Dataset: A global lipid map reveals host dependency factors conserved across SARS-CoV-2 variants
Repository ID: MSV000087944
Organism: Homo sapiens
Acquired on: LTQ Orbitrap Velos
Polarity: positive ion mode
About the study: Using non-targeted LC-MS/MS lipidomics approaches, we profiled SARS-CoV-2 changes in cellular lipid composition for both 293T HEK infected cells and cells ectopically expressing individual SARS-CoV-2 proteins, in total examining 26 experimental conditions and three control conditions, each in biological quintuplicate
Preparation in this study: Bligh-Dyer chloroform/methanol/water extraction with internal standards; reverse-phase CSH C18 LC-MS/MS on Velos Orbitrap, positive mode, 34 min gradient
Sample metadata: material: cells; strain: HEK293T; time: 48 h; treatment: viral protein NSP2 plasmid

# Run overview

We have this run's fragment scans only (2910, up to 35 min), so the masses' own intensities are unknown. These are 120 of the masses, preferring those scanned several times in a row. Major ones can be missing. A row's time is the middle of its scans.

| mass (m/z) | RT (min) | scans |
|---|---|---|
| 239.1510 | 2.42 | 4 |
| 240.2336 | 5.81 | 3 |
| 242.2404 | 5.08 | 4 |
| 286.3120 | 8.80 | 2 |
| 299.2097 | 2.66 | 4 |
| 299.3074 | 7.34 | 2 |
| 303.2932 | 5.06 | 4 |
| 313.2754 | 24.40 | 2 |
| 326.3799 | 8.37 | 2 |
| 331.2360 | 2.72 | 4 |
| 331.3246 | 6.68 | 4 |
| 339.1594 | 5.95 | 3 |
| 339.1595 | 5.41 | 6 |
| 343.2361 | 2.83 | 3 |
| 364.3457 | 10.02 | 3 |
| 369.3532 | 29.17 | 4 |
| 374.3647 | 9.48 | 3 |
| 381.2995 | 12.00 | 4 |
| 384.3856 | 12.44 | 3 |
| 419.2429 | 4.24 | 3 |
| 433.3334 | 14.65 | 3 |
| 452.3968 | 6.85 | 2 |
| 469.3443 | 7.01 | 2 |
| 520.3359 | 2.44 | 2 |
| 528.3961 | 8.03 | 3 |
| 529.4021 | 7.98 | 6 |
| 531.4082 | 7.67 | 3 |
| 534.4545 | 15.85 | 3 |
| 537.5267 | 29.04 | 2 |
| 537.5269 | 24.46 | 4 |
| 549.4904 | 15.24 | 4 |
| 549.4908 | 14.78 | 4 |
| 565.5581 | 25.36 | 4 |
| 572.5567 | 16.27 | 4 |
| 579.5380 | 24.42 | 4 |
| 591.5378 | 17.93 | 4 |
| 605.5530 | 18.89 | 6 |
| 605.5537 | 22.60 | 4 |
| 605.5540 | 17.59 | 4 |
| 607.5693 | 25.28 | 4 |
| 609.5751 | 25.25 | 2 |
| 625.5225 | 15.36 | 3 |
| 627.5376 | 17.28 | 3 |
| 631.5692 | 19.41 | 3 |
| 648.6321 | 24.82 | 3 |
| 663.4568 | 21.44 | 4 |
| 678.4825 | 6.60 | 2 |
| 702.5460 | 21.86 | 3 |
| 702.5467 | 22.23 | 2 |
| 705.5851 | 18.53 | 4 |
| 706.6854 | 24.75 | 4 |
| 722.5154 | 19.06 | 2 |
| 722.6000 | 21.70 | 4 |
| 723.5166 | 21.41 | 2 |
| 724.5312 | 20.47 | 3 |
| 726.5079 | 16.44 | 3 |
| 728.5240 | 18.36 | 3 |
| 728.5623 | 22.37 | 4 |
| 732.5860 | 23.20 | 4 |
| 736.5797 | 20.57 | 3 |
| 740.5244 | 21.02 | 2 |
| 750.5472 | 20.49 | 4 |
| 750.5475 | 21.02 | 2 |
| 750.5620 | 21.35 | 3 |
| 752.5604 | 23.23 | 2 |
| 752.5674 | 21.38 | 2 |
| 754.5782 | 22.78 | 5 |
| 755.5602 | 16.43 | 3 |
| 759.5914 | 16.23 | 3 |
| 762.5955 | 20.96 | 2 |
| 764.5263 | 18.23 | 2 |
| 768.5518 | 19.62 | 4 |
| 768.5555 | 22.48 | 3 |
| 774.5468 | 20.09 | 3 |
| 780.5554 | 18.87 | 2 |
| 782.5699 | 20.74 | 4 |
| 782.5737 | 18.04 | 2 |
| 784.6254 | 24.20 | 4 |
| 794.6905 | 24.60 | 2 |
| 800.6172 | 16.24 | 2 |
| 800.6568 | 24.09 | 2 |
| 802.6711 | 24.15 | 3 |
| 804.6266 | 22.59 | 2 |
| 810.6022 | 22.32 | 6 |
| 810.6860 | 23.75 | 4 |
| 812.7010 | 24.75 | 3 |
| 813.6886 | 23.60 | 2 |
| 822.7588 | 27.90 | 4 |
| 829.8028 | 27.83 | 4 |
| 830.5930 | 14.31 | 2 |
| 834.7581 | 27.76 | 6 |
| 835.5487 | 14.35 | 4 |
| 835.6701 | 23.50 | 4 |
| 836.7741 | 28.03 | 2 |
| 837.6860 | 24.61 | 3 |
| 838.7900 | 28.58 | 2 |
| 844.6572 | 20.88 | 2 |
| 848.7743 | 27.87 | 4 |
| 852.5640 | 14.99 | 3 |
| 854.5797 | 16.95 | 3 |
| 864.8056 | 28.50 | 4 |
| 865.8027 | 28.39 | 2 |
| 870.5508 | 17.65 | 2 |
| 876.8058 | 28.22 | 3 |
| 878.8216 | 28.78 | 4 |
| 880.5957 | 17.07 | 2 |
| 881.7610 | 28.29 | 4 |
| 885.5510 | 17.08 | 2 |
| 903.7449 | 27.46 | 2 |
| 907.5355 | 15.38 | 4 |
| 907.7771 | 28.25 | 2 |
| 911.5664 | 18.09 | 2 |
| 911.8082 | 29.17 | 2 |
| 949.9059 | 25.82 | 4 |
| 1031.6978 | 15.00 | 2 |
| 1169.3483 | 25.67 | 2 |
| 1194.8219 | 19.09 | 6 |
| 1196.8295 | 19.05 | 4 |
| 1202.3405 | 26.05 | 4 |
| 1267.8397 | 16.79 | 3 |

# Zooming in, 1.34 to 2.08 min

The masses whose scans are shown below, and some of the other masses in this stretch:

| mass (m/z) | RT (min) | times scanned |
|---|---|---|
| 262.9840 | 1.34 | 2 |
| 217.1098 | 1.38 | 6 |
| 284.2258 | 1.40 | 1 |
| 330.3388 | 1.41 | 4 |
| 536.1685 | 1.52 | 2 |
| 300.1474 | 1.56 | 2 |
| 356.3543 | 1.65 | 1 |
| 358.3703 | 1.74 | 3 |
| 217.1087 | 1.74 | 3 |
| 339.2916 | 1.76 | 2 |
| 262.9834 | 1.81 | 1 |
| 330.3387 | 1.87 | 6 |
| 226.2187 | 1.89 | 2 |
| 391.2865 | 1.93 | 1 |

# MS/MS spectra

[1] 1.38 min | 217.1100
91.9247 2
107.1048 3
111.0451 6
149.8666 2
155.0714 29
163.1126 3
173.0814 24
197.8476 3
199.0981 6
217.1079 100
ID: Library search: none. Formula: undetermined. Low-mass fragments fit 163.1126 C11H15O+, 155.0714 C8H11O3+, 111.0451 C6H7O2+.

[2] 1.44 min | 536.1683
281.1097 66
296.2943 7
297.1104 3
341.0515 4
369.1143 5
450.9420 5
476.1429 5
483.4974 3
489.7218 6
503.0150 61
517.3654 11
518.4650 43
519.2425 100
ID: Reads as siloxane background ion. A better scan would help confirm this.

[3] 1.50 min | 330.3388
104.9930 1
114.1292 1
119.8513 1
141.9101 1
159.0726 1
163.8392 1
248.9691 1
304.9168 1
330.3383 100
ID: Best ion formula, uncertain: C20H44NO2+.

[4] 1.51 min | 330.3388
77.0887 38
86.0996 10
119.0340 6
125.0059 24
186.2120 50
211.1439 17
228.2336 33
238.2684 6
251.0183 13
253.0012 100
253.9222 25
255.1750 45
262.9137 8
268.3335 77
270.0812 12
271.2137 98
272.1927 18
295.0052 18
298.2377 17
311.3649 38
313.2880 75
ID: Ion formula C20H44NO2+; adduct and structure open. A better scan would help confirm this. Much of the strong signal is not assigned to this ion.

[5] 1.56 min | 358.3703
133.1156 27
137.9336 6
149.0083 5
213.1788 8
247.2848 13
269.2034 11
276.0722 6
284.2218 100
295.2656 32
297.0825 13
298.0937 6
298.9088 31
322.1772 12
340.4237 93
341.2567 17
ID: Best ion formula, uncertain: C22H48NO2+. A better scan would help confirm this. Much of the strong signal is not assigned to this ion.

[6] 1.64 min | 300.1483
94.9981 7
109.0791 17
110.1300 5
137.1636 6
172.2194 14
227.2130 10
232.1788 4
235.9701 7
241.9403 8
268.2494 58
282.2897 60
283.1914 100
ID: Best ion formula, uncertain: C14H23ClN3O2+. A better scan would help confirm this. Much of the strong signal is not assigned to this ion.

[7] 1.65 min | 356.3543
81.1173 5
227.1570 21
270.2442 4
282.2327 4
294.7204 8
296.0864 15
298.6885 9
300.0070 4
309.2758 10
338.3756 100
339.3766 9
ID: Best ion formula, uncertain: C22H46NO2+. Much of the strong signal is not assigned to this ion.

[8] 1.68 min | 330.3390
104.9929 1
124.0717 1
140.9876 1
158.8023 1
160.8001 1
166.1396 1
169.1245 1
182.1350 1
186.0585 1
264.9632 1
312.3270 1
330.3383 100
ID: Best ion formula, uncertain: C20H44NO2+. A better scan would help confirm this.

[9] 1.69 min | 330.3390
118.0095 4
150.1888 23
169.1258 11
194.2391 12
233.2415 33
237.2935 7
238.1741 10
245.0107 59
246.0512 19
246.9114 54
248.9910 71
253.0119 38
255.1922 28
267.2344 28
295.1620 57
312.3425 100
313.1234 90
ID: Ion formula C20H44NO2+; adduct and structure open. A better scan would help confirm this. Much of the strong signal is not assigned to this ion.

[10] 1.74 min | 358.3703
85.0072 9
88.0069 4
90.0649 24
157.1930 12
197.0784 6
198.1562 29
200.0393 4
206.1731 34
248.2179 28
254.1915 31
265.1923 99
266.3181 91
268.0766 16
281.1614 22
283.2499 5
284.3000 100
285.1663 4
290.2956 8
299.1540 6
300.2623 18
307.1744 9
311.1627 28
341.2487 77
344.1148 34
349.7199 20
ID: Best ion formula, uncertain: C22H48NO2+. A better scan would help confirm this. Much of the strong signal is not assigned to this ion.

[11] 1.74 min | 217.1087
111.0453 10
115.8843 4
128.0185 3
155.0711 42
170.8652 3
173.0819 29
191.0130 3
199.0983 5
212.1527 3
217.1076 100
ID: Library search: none. Formula candidates: C10H17O5+, score 0.71. If right, neutral C10H16O5, [M+H]+. Assuming C10H17O5+: fragment formulas: 199.0983 C10H15O4+, 173.0819 C8H13O4+, 155.0711 C8H11O3+, 111.0453 C6H7O2+. Mass differences fit H2O to 199.0983.

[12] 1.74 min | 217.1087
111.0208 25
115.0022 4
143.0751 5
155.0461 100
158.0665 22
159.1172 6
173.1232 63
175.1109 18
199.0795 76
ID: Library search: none. Formula: undetermined. Low-mass fragments fit 159.1172 C12H15+.

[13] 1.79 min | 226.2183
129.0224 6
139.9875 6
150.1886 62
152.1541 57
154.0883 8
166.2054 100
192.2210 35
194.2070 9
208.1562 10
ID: Best ion formula, uncertain: C14H28NO+. A better scan would help confirm this. Much of the strong signal is not assigned to this ion.

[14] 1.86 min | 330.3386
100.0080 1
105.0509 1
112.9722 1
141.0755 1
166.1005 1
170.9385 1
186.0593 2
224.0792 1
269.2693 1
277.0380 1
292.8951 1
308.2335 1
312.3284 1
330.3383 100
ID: Best ion formula, uncertain: C20H44NO2+. A better scan would help confirm this.

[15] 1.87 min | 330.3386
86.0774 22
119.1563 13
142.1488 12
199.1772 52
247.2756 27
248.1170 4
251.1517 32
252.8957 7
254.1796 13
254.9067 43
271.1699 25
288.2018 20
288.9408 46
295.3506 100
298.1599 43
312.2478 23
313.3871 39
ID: Best ion formula, uncertain: C20H44NO2+. Much of the strong signal is not assigned to this ion.

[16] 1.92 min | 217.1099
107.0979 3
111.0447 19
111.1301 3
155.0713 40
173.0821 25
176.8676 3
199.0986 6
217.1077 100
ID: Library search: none. Formula: undetermined. Mass differences fit H2O to 199.0986. Low-mass fragments fit 173.0821 C8H13O4+, 155.0713 C8H11O3+.

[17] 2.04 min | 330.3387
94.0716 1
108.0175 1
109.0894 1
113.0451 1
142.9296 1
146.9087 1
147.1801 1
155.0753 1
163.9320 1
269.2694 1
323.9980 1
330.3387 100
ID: Best ion formula, uncertain: C20H44NO2+. A better scan would help confirm this.

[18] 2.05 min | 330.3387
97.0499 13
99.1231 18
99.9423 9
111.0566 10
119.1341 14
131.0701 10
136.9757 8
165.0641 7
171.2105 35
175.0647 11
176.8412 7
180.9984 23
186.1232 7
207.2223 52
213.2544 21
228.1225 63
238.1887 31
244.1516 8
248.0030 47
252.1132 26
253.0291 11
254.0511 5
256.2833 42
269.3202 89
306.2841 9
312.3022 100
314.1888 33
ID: Best ion formula, uncertain: C20H44NO2+. Much of the strong signal is not assigned to this ion.

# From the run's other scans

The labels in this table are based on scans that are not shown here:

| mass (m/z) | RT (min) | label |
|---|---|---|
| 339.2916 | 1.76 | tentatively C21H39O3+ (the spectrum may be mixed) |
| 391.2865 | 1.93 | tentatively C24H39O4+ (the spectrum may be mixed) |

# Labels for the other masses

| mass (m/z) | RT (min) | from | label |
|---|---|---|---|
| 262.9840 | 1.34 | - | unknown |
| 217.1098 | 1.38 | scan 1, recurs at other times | unknown (perhaps background, or a peak's tail) |
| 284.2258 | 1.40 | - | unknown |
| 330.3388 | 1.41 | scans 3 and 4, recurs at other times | tentatively C20H44NO2+ (perhaps background, or a peak's tail) |
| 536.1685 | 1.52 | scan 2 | probably a siloxane background ion |
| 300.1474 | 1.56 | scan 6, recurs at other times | tentatively C14H23ClN3O2+ (the spectrum may be mixed) (perhaps background, or a peak's tail) |
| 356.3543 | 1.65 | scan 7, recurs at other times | tentatively C22H46NO2+ (the spectrum may be mixed) (perhaps background, or a peak's tail) |
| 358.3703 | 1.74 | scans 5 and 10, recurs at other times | tentatively C22H48NO2+ (the spectrum may be mixed) (perhaps background, or a peak's tail) |
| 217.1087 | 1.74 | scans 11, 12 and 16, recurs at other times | unknown (perhaps background, or a peak's tail) |
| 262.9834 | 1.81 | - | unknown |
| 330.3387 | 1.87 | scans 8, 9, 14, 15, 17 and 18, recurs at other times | tentatively C20H44NO2+ (perhaps background, or a peak's tail) |
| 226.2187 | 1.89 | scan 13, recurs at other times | tentatively C14H28NO+ (the spectrum may be mixed) (perhaps background, or a peak's tail) |